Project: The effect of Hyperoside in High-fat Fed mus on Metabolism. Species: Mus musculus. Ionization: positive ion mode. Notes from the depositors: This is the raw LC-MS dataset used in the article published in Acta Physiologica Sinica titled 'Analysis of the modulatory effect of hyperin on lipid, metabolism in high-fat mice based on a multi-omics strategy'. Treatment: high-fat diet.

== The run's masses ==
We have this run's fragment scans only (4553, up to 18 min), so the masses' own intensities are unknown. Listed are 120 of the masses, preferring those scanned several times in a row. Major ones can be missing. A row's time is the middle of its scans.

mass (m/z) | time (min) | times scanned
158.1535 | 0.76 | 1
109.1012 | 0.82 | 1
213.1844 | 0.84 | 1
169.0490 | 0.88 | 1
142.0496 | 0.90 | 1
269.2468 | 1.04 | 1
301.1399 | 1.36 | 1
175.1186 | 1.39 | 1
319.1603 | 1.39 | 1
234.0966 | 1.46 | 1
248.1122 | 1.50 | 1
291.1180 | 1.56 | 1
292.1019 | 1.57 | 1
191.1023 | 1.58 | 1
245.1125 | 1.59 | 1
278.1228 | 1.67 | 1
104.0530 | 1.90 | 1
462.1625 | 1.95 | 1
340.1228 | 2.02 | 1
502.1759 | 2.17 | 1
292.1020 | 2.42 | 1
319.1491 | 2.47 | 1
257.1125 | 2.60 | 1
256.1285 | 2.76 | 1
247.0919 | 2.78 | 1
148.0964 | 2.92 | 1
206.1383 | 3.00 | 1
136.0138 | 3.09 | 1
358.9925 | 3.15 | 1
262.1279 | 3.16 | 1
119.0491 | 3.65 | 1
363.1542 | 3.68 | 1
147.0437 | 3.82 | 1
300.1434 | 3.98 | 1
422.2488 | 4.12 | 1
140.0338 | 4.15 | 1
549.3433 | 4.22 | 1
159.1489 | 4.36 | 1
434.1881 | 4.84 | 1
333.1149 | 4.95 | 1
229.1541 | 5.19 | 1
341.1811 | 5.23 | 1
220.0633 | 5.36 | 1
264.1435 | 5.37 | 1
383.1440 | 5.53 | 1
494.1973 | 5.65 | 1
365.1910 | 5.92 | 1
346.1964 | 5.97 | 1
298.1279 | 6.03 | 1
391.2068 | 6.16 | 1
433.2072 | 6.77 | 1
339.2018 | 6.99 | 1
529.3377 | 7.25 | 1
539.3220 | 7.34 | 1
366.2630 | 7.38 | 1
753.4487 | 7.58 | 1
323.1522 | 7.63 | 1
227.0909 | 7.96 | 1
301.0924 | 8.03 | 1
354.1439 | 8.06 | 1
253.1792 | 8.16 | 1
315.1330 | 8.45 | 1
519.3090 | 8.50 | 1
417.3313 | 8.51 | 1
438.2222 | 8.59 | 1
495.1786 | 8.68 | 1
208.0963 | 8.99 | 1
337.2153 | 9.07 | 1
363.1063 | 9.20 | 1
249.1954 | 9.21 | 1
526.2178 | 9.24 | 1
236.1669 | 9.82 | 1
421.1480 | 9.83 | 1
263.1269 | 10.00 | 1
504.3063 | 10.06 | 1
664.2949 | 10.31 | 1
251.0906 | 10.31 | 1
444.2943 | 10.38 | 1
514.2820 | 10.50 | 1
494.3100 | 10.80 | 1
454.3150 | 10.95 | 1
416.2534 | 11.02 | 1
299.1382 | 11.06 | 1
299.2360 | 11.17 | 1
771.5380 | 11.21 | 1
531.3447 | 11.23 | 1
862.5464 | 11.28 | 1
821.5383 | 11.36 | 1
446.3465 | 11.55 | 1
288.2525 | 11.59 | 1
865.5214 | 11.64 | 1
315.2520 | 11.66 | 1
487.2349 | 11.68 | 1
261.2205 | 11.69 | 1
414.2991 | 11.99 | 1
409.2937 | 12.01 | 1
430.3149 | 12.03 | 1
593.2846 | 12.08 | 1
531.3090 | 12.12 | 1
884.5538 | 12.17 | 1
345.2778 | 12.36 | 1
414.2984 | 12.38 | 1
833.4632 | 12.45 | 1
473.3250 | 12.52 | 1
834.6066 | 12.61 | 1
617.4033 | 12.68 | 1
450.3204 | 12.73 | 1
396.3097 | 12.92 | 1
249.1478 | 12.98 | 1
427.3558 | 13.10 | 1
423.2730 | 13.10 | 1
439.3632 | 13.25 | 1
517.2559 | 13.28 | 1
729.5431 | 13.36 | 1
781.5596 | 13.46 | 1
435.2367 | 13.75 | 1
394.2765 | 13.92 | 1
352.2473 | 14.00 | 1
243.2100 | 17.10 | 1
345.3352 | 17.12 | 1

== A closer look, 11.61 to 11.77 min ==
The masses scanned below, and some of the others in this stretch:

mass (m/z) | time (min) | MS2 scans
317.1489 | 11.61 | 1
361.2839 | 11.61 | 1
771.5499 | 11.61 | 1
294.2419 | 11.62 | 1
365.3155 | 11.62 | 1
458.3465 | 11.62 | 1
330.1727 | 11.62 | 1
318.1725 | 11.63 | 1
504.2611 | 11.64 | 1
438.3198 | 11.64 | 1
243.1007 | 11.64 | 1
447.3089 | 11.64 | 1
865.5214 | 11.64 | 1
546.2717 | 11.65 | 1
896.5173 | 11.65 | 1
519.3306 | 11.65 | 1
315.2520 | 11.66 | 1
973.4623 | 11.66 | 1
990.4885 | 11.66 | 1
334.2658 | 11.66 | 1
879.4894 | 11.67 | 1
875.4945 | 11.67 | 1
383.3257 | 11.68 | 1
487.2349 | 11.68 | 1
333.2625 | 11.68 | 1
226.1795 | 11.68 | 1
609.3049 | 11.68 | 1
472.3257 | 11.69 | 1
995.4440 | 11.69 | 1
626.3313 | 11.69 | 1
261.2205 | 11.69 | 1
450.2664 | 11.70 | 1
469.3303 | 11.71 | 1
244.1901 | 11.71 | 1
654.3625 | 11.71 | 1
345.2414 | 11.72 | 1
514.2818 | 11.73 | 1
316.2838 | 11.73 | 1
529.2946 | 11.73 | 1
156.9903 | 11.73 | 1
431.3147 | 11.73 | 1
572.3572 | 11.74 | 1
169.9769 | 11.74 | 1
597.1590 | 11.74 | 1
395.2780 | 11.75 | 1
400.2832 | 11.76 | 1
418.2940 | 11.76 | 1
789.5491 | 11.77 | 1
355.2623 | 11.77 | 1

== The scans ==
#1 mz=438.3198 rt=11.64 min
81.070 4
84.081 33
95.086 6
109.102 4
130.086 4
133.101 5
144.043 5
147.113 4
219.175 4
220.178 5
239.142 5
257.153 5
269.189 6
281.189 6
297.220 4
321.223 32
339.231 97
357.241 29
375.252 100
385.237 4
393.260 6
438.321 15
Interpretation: The ion is C25H44NO5+. Estimated probability 0.93.
Peak assignments:
438.321 = C25H44NO5+ (precursor)
375.252 = C23H35O4+
357.241 = C23H33O3+
339.231 = C23H31O2+
239.142 = C17H19O+
219.175 = C15H23O+
133.101 = C10H13+
109.102 = C8H13+
95.086 = C7H11+
81.070 = C6H9+

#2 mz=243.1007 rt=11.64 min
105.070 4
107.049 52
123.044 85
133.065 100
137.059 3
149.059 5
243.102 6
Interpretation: Neutral formula C15H14O3 ([M+H]+); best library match Equol, SMILES Oc1ccc(C2COc3cc(O)ccc3C2)cc1. (Phenylpropanoids and polyketides / Isoflavonoids).
Peak assignments:
243.102 = C15H15O3+ (precursor)
149.059 = C9H9O2+ from *C1COc2cc(O)ccc2C1
137.059 = C8H9O2+
133.065 = C9H9O+
123.044 = C7H7O2+
107.049 = C7H7O+ hydroxybenzyl
105.070 = C8H9+

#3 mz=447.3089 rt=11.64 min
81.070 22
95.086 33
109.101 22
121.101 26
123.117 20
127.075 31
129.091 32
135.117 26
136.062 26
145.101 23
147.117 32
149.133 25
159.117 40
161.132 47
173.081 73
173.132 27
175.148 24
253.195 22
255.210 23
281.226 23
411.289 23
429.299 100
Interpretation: The ion is C27H43O5+. Estimated probability 1.00. Likely class: Steroids and steroid derivatives.
Peak assignments:
429.299 = C27H41O4+ (H2O lost)
411.289 = C27H39O3+ (2 H2O lost)
281.226 = C21H29+
255.210 = C19H27+
253.195 = C19H25+
175.148 = C13H19+
173.132 = C13H17+
173.081 = C8H13O4+
161.132 = C12H17+
159.117 = C12H15+
149.133 = C11H17+
147.117 = C11H15+
145.101 = C11H13+
135.117 = C10H15+
129.091 = C7H13O2+
127.075 = C7H11O2+
123.117 = C9H15+
121.101 = C9H13+
109.101 = C8H13+
95.086 = C7H11+
81.070 = C6H9+

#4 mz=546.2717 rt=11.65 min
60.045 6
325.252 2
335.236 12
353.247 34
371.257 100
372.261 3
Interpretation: [M+NH4]+ of C26H40O9S; a weak lead is CC(=O)OC1CC2C(C(OS(=O)(=O)O)CC3CC(=O)CCC32C)C2CCC(C(C)CCC(=O)O)C12C or something close to it. Estimated probability 0.50. Likely class: Steroids and steroid derivatives.
Peak assignments:
371.257 = C24H35O3+
353.247 = C24H33O2+
335.236 = C24H31O+
Possible structures for C26H40O9S [M+NH4]+ (probability):
CC(=O)OC1CC2C(C(OS(=O)(=O)O)CC3CC(=O)CCC32C)C2CCC(C(C)CCC(=O)O)C12C 0.21
CC(=O)OC1CC2CC(=O)CCC2(C)C2CC(OS(=O)(=O)O)C3(C)C(C(C)CCC(=O)O)CCC3C12 0.18
none of these 0.61

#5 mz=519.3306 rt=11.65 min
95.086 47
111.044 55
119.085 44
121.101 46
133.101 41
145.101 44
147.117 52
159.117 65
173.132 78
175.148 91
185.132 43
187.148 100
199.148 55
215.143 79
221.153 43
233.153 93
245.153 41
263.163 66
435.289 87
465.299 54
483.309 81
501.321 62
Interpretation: Ion formula probably C30H47O7+. Estimated probability 0.88.
Peak assignments:
501.321 = C30H45O6+ (H2O lost)
483.309 = C30H43O5+ (2 H2O lost)
465.299 = C30H41O4+ (3 H2O lost)
435.289 = C29H39O3+
245.153 = C16H21O2+
233.153 = C15H21O2+
221.153 = C14H21O2+
215.143 = C15H19O+
199.148 = C15H19+
187.148 = C14H19+
185.132 = C14H17+
175.148 = C13H19+
173.132 = C13H17+
159.117 = C12H15+
147.117 = C11H15+
145.101 = C11H13+
133.101 = C10H13+
121.101 = C9H13+
119.085 = C9H11+
111.044 = C6H7O2+
95.086 = C7H11+

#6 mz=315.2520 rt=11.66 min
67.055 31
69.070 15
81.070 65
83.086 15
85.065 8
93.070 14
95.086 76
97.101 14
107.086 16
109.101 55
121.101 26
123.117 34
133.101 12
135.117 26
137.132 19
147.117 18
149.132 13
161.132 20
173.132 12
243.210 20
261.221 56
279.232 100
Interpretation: Ion C18H35O4+, likely [M+H]+ of C18H34O4; structure open. Estimated probability 0.81.
Peak assignments:
279.232 = C18H31O2+ (2 H2O lost)
261.221 = C18H29O+ (3 H2O lost)
243.210 = C18H27+
173.132 = C13H17+
161.132 = C12H17+
149.132 = C11H17+
147.117 = C11H15+
137.132 = C10H17+
135.117 = C10H15+
133.101 = C10H13+
123.117 = C9H15+
121.101 = C9H13+
109.101 = C8H13+
107.086 = C8H11+
97.101 = C7H13+
95.086 = C7H11+
93.070 = C7H9+
85.065 = C5H9O+
83.086 = C6H11+
81.070 = C6H9+
69.070 = C5H9+
67.055 = C5H7+
Possible structures for C18H34O4 [M+H]+ (probability):
18-hydroxy-(9,10)-epoxy-octadecanoate, O=C(O)CCCCCCCC1OC1CCCCCCCCO 0.10
none of these 0.90

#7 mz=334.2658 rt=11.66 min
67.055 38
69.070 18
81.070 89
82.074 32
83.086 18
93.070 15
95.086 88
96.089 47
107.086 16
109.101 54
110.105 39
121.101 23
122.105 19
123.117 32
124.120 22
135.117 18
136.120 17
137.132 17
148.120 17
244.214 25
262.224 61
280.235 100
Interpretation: Ion C18H37O5+, likely [M+H]+ of C18H36O5; structure open. Estimated probability 0.91. Likely class: Fatty Acyls. The selected precursor is its M+1 isotope peak.

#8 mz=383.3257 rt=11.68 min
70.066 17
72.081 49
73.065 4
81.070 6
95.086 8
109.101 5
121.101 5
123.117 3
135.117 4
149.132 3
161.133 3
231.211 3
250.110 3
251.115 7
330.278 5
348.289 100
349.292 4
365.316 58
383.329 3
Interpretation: Ion C22H43N2O3+, likely [M+H]+ of C22H42N2O3; structure open. Estimated probability 0.95.
Peak assignments:
383.329 = C22H43N2O3+ (precursor)
365.316 = C22H41N2O2+ (H2O lost)
348.289 = C22H38NO2+ (H2O + NH3 lost)
330.278 = C22H36NO+ (2 H2O + NH3 lost)
135.117 = C10H15+
121.101 = C9H13+
109.101 = C8H13+
95.086 = C7H11+
81.070 = C6H9+
72.081 = C4H10N+
70.066 = C4H8N+

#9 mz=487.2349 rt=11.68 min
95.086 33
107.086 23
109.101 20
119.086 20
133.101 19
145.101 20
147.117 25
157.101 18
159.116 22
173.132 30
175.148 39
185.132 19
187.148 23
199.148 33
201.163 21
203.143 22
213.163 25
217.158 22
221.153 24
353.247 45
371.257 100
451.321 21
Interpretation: Ion formula probably C24H39O8S+. This spectrum alone may not be enough to confirm it. Estimated probability 0.67.
Peak assignments:
221.153 = C14H21O2+
217.158 = C15H21O+
213.163 = C16H21+
203.143 = C14H19O+
201.163 = C15H21+
199.148 = C15H19+
187.148 = C14H19+
185.132 = C14H17+
175.148 = C13H19+
173.132 = C13H17+
159.116 = C12H15+
157.101 = C12H13+
147.117 = C11H15+
145.101 = C11H13+
133.101 = C10H13+
119.086 = C9H11+
109.101 = C8H13+
107.086 = C8H11+
95.086 = C7H11+

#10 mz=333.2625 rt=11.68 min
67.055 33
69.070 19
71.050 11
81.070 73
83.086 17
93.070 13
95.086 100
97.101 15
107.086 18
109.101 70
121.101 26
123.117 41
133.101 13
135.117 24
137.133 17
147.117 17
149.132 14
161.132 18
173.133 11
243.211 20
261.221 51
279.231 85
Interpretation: Ion C18H37O5+, likely [M+H]+ of C18H36O5; structure open. Estimated probability 0.96. Likely class: Fatty Acyls.
Peak assignments:
279.231 = C18H31O2+ (3 H2O lost)
261.221 = C18H29O+
243.211 = C18H27+
173.133 = C13H17+
161.132 = C12H17+
149.132 = C11H17+
147.117 = C11H15+
137.133 = C10H17+
135.117 = C10H15+
133.101 = C10H13+
123.117 = C9H15+
121.101 = C9H13+
109.101 = C8H13+
107.086 = C8H11+
97.101 = C7H13+
95.086 = C7H11+
93.070 = C7H9+
83.086 = C6H11+
81.070 = C6H9+
71.050 = C4H7O+
69.070 = C5H9+
67.055 = C5H7+
Possible structures for C18H36O5 [M+H]+ (probability):
CCCCCC(O)C(O)CC(O)CCCCCCCCC(=O)O (in silico) 0.05
9,10,13-trihydroxystearic acid, CCCCCC(O)CCC(O)C(O)CCCCCCCC(=O)O 0.04
9,12,13-trihydroxyoctadecanoic acid, CCCCCC(O)C(O)CCC(O)CCCCCCCC(=O)O (in silico) 0.03
none of these 0.88

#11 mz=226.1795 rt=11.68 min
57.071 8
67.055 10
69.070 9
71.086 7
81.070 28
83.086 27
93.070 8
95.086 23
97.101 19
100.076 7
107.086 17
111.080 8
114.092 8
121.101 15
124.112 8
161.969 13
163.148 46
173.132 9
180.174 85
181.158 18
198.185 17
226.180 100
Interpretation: The ion is C13H24NO2+. Estimated probability 1.00.
Peak assignments:
226.180 = C13H24NO2+ (precursor)
198.185 = C12H24NO+ (CO lost)
181.158 = C12H21O+ (CH3NO lost)
180.174 = C12H22N+ (CH2O2 lost)
173.132 = C13H17+ (2 H2O + NH3 lost)
163.148 = C12H19+ (CH5NO2 lost)
124.112 = C8H14N+
121.101 = C9H13+
114.092 = C6H12NO+
111.080 = C7H11O+
107.086 = C8H11+
100.076 = C5H10NO+
97.101 = C7H13+
95.086 = C7H11+
93.070 = C7H9+
83.086 = C6H11+
81.070 = C6H9+
71.086 = C5H11+
69.070 = C5H9+
67.055 = C5H7+
57.071 = C4H9+

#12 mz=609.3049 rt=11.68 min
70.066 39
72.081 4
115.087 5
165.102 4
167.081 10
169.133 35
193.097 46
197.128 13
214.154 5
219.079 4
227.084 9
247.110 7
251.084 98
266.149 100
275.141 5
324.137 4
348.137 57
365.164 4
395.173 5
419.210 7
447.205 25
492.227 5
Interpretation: Fragments with one fitting formula: 169.133 C9H17N2O+, 167.081 C8H11N2O2+. Formula: undetermined. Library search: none.

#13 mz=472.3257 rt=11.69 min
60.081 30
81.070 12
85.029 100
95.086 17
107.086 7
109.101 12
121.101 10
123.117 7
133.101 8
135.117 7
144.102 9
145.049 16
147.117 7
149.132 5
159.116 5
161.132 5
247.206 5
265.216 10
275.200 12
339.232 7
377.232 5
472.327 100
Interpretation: Ion C25H46NO7+, likely [M+H]+ of C25H45NO7; structure open. Estimated probability 0.93. Likely class: Fatty Acyls.
Peak assignments:
472.327 = C25H46NO7+ (precursor)
377.232 = C22H33O5+
339.232 = C23H31O2+
265.216 = C17H29O2+
247.206 = C17H27O+
161.132 = C12H17+
159.116 = C12H15+
149.132 = C11H17+
147.117 = C11H15+
145.049 = C6H9O4+
144.102 = C7H14NO2+
135.117 = C10H15+
133.101 = C10H13+
123.117 = C9H15+
121.101 = C9H13+
109.101 = C8H13+
107.086 = C8H11+
95.086 = C7H11+
85.029 = C4H5O2+
81.070 = C6H9+
60.081 = C3H10N+

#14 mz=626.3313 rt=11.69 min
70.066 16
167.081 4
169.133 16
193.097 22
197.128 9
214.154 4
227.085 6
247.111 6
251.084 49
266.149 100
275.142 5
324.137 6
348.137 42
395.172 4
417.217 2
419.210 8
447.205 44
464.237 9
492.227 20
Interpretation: Fragments with one fitting formula: 169.133 C9H17N2O+, 70.066 C4H8N+. Formula: undetermined. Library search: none.

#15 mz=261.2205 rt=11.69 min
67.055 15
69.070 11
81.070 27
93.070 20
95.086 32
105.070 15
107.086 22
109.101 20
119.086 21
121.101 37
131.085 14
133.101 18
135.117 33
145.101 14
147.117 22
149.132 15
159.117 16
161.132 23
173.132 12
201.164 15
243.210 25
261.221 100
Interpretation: The ion is C18H29O+. Estimated probability 1.00.
Peak assignments:
261.221 = C18H29O+ (precursor)
243.210 = C18H27+ (H2O lost)
201.164 = C15H21+ (C3H8O lost)
173.132 = C13H17+ (C5H12O lost)
161.132 = C12H17+
159.117 = C12H15+
149.132 = C11H17+
147.117 = C11H15+
145.101 = C11H13+
135.117 = C10H15+
133.101 = C10H13+
131.085 = C10H11+
121.101 = C9H13+
119.086 = C9H11+
109.101 = C8H13+
107.086 = C8H11+
105.070 = C8H9+
95.086 = C7H11+
93.070 = C7H9+
81.070 = C6H9+
69.070 = C5H9+
67.055 = C5H7+

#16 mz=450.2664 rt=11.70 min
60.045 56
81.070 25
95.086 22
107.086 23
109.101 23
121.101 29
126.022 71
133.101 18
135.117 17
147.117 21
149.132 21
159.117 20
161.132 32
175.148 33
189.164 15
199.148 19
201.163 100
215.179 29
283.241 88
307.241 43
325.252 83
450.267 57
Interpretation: The ion is C25H40NO4S+. Estimated probability 0.99.
Peak assignments:
450.267 = C25H40NO4S+ (precursor)
325.252 = C23H33O+
307.241 = C23H31+
283.241 = C21H31+
215.179 = C16H23+
201.163 = C15H21+
199.148 = C15H19+
189.164 = C14H21+
175.148 = C13H19+
161.132 = C12H17+
159.117 = C12H15+
149.132 = C11H17+
147.117 = C11H15+
135.117 = C10H15+
133.101 = C10H13+
126.022 = C2H8NO3S+
121.101 = C9H13+
109.101 = C8H13+
107.086 = C8H11+
95.086 = C7H11+
81.070 = C6H9+
60.045 = C2H6NO+

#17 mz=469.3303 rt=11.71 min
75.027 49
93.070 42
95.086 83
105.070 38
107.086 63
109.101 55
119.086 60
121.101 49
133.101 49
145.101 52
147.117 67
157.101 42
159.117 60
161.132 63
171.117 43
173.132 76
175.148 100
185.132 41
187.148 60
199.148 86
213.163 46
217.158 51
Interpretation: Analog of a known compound (C=C(C)C1CCC2(C(=O)O)CCC3(C)C(CCC4C5(C)CCC(=O)C(C)(C)C5C(O)CC43C)C12); mass difference -2.0157, -H2. So [M+H]+ of C30H44O4. Probably two fewer hydrogens (one more ring or double bond); the site is not known. The formula is firmer than the structure.
Peak assignments:
217.158 = C15H21O+
213.163 = C16H21+
199.148 = C15H19+
187.148 = C14H19+
185.132 = C14H17+
175.148 = C13H19+
173.132 = C13H17+
171.117 = C13H15+
161.132 = C12H17+
159.117 = C12H15+
157.101 = C12H13+
147.117 = C11H15+
145.101 = C11H13+
133.101 = C10H13+
121.101 = C9H13+
119.086 = C9H11+
109.101 = C8H13+
107.086 = C8H11+
105.070 = C8H9+
95.086 = C7H11+
93.070 = C7H9+

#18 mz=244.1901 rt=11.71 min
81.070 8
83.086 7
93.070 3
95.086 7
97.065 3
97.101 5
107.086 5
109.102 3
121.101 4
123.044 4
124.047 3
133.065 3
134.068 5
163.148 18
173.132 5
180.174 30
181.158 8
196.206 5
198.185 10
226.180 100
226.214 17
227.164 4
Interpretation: Ion C13H26NO3+, likely [M+H]+ of C13H25NO3; structure open. Estimated probability 0.97. Likely class: Fatty Acyls.
Peak assignments:
226.180 = C13H24NO2+ (H2O lost)
198.185 = C12H24NO+ (CH2O2 lost)
181.158 = C12H21O+ (CH5NO2 lost)
180.174 = C12H22N+ (CH2O2 + H2O lost)
173.132 = C13H17+
163.148 = C12H19+
121.101 = C9H13+
107.086 = C8H11+
97.101 = C7H13+
95.086 = C7H11+
83.086 = C6H11+
81.070 = C6H9+
Possible structures for C13H25NO3 [M+H]+ (probability):
13-amino-13-oxotridecanoic acid, NC(=O)CCCCCCCCCCCC(=O)O (in silico) 0.21
none of these 0.79

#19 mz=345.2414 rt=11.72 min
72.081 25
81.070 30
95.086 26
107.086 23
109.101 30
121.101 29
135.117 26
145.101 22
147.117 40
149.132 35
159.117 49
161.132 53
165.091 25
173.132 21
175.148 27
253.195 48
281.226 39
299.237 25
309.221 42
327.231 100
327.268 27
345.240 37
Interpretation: The ion is C22H33O3+. Estimated probability 1.00.
Peak assignments:
345.240 = C22H33O3+ (precursor)
327.231 = C22H31O2+ (H2O lost)
309.221 = C22H29O+ (2 H2O lost)
299.237 = C21H31O+ (CH2O2 lost)
281.226 = C21H29+ (CH2O2 + H2O lost)
253.195 = C19H25+ (C3H8O3 lost)
175.148 = C13H19+
173.132 = C13H17+
165.091 = C10H13O2+
161.132 = C12H17+
159.117 = C12H15+
149.132 = C11H17+
147.117 = C11H15+
145.101 = C11H13+
135.117 = C10H15+
121.101 = C9H13+
109.101 = C8H13+
107.086 = C8H11+
95.086 = C7H11+
81.070 = C6H9+
Possible structures (probability):
Dinorhyocholic acid, CC(C(=O)O)C1CCC2C3C(O)C(O)C4CC(O)CCC4(C)C3CCC12C as [M+H-2H2O]+ 0.17
CC1C(=O)OC2CC3C4CCC5CC6OC6CC5(C)C4CCC3(C)C21 as [M+H]+ 0.09
CC1C(=O)OC2CC3C4CCC5CC(O)C(O)CC5(C)C4CCC3(C)C21 as [M+H-H2O]+ 0.07
CC(C(=O)O)C1CCC2C3CC(=O)C45CC4CCC5(C)C3CCC12C as [M+H]+ 0.04
CC1C(=O)OC2CC3C4CCC5CC(=O)CCC5(C)C4CCC3(C)C21 as [M+H]+ 0.04
none of these 0.59

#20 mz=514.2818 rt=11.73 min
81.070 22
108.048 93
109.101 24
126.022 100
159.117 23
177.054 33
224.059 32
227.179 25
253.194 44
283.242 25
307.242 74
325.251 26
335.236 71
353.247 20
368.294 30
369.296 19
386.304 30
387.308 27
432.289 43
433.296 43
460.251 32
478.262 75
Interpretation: Ion C26H44NO7S+, likely [M+H]+ of C26H43NO7S; structure open. Estimated probability 0.82. Likely class: Steroids and steroid derivatives.
Peak assignments:
478.262 = C26H40NO5S+ (2 H2O lost)
460.251 = C26H38NO4S+ (3 H2O lost)
433.296 = C26H41O5+ (H3NO2S lost)
386.304 = C25H40NO2+
368.294 = C25H38NO+
353.247 = C24H33O2+
335.236 = C24H31O+
325.251 = C23H33O+
307.242 = C23H31+
283.242 = C21H31+
253.194 = C19H25+
227.179 = C17H23+
224.059 = C7H14NO5S+
177.054 = C10H9O3+
159.117 = C12H15+
126.022 = C2H8NO3S+
109.101 = C8H13+
108.048 = C3H10NOS+
81.070 = C6H9+
Possible structures for C26H43NO7S [M+H]+ (probability):
CC(CC(O)C(=O)NCCS(=O)(=O)O)C1C=CC2C3C(O)CC4CC(O)CCC4(C)C3CCC12C (in silico) 0.11
CC(=CCC(=O)NCCS(=O)(=O)O)C1CCC2C3C(O)C(O)C4CC(O)CCC4(C)C3CCC12C (in silico) 0.04
none of these 0.85

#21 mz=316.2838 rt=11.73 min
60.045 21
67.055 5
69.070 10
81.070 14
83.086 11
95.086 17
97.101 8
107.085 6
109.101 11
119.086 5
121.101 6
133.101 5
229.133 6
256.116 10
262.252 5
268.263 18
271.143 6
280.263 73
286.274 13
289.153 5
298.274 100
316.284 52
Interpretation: Ion C18H38NO3+, likely [M+H]+ of C18H37NO3; structure open. Estimated probability 0.96.
Peak assignments:
316.284 = C18H38NO3+ (precursor)
298.274 = C18H36NO2+ (H2O lost)
286.274 = C17H36NO2+ (CH2O lost)
280.263 = C18H34NO+ (2 H2O lost)
268.263 = C17H34NO+ (CH4O2 lost)
133.101 = C10H13+
121.101 = C9H13+
119.086 = C9H11+
109.101 = C8H13+
107.085 = C8H11+
97.101 = C7H13+
95.086 = C7H11+
83.086 = C6H11+
81.070 = C6H9+
69.070 = C5H9+
67.055 = C5H7+
60.045 = C2H6NO+

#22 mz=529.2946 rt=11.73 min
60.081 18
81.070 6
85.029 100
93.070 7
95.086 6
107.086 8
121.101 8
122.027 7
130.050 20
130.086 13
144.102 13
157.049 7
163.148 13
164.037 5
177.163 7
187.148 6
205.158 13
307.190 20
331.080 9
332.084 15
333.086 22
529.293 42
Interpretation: Fragments with one fitting formula: 163.148 C12H19+, 157.049 C7H9O4+, 144.102 C7H14NO2+, 130.086 C6H12NO2+, 130.050 C5H8NO3+, 121.101 C9H13+, 107.086 C8H11+, 95.086 C7H11+, 93.070 C7H9+, 85.029 C4H5O2+, 81.070 C6H9+. Formula: undetermined. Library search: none.

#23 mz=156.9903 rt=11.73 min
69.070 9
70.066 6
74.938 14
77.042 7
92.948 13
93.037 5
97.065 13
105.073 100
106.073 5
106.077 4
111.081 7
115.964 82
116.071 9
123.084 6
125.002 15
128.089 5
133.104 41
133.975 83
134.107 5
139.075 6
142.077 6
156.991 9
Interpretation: Formula: undetermined. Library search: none.

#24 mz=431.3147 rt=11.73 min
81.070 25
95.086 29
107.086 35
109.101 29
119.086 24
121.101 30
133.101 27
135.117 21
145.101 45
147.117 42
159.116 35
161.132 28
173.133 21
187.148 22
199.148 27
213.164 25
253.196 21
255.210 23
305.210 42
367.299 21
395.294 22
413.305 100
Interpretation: The ion is C27H43O4+. Estimated probability 1.00. Likely class: Steroids and steroid derivatives.
Peak assignments:
413.305 = C27H41O3+ (H2O lost)
395.294 = C27H39O2+ (2 H2O lost)
367.299 = C26H39O+ (CH2O2 + H2O lost)
255.210 = C19H27+
253.196 = C19H25+
213.164 = C16H21+
199.148 = C15H19+
187.148 = C14H19+
173.133 = C13H17+
161.132 = C12H17+
159.116 = C12H15+
147.117 = C11H15+
145.101 = C11H13+
135.117 = C10H15+
133.101 = C10H13+
121.101 = C9H13+
119.086 = C9H11+
109.101 = C8H13+
107.086 = C8H11+
95.086 = C7H11+
81.070 = C6H9+

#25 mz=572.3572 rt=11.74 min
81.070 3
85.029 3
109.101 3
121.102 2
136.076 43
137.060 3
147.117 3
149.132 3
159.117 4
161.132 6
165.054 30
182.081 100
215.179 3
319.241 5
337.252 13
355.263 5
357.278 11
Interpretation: Ion C33H50NO7+, likely [M+H]+ of C33H49NO7; structure open. Estimated probability 0.96. Likely class: Steroids and steroid derivatives.
Peak assignments:
357.278 = C24H37O2+
355.263 = C24H35O2+
337.252 = C24H33O+
319.241 = C24H31+
182.081 = C9H12NO3+
165.054 = C9H9O3+
161.132 = C12H17+
159.117 = C12H15+
136.076 = C8H10NO+

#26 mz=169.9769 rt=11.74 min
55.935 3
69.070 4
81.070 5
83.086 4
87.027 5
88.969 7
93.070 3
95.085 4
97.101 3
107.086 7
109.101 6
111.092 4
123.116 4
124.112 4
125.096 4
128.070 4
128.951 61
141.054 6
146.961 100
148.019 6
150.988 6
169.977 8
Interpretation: Reads as iron adduct ion (FeC4H6N2O2+). Estimated probability 0.94.

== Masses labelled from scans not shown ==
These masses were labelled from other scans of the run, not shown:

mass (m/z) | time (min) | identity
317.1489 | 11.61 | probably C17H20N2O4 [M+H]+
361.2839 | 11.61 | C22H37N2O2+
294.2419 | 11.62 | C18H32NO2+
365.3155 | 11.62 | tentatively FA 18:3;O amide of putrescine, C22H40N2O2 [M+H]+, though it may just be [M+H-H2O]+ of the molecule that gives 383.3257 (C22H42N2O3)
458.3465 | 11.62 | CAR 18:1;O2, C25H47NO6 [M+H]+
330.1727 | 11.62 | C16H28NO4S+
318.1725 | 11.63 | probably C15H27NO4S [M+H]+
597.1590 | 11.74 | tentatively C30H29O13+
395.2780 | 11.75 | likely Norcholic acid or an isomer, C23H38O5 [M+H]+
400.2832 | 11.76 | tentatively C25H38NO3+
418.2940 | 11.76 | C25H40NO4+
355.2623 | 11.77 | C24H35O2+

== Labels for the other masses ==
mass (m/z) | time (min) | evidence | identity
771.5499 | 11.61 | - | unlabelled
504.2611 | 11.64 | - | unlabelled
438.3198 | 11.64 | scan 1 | C25H44NO5+
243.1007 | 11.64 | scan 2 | putatively Equol, C15H14O3 [M+H]+
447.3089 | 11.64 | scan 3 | C27H43O5+
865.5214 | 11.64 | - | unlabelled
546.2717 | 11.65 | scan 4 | tentatively CC(=O)OC1CC2C(C(OS(=O)(=O)O)CC3CC(=O)CCC32C)C2CCC(C(C)CCC(=O)O)C12C or an isomer, C26H40O9S [M+NH4]+
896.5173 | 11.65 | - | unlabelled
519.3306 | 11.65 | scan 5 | tentatively C30H47O7+
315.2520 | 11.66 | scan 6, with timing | probably [M+H-H2O]+ of the molecule that gives 333.2625 (C18H36O5)
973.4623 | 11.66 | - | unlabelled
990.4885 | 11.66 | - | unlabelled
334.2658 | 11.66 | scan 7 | perhaps an isotope peak of C18H37O5+
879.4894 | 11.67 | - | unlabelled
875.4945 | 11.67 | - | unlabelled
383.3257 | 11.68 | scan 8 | probably C22H42N2O3 [M+H]+
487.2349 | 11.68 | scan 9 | tentatively C24H39O8S+
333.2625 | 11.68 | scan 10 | probably C18H36O5 [M+H]+
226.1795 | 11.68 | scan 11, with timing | probably [M+H-H2O]+ of the molecule that gives 244.1901 (C13H25NO3)
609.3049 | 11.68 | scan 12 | unlabelled
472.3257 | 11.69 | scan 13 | probably C25H45NO7 [M+H]+
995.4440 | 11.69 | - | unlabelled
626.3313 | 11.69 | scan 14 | unlabelled
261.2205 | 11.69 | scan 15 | C18H29O+
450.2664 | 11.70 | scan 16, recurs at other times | C25H40NO4S+ (perhaps background, or a peak's tail)
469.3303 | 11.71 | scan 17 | probably C30H44O4 [M+H]+
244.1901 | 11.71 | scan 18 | probably C13H25NO3 [M+H]+
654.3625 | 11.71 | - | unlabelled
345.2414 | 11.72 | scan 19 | C22H33O3+
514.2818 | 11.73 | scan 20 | probably C26H43NO7S [M+H]+
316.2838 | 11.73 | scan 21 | probably C18H37NO3 [M+H]+
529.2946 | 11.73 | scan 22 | unlabelled
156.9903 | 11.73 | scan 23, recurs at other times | unlabelled (perhaps background, or a peak's tail)
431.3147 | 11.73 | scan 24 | C27H43O4+
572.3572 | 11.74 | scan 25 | probably C33H49NO7 [M+H]+
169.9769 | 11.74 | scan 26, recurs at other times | probably an iron adduct ion (perhaps background, or a peak's tail)
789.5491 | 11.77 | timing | probably [2M+H]+ of the molecule that gives 395.2780 (likely Norcholic acid or an isomer)

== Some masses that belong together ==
- At 11.68 min, 2 masses probably come from one molecule, C18H36O5: 333.2625 [M+H]+ and 315.2520 [M+H-H2O]+.
- At 11.71 min, 2 masses probably come from one molecule, C13H25NO3: 244.1901 [M+H]+ and 226.1795 [M+H-H2O]+.
- At 11.75 min, 2 masses probably come from one molecule, likely Norcholic acid or an isomer (C23H38O5): 395.2780 [M+H]+ and 789.5491 [2M+H]+.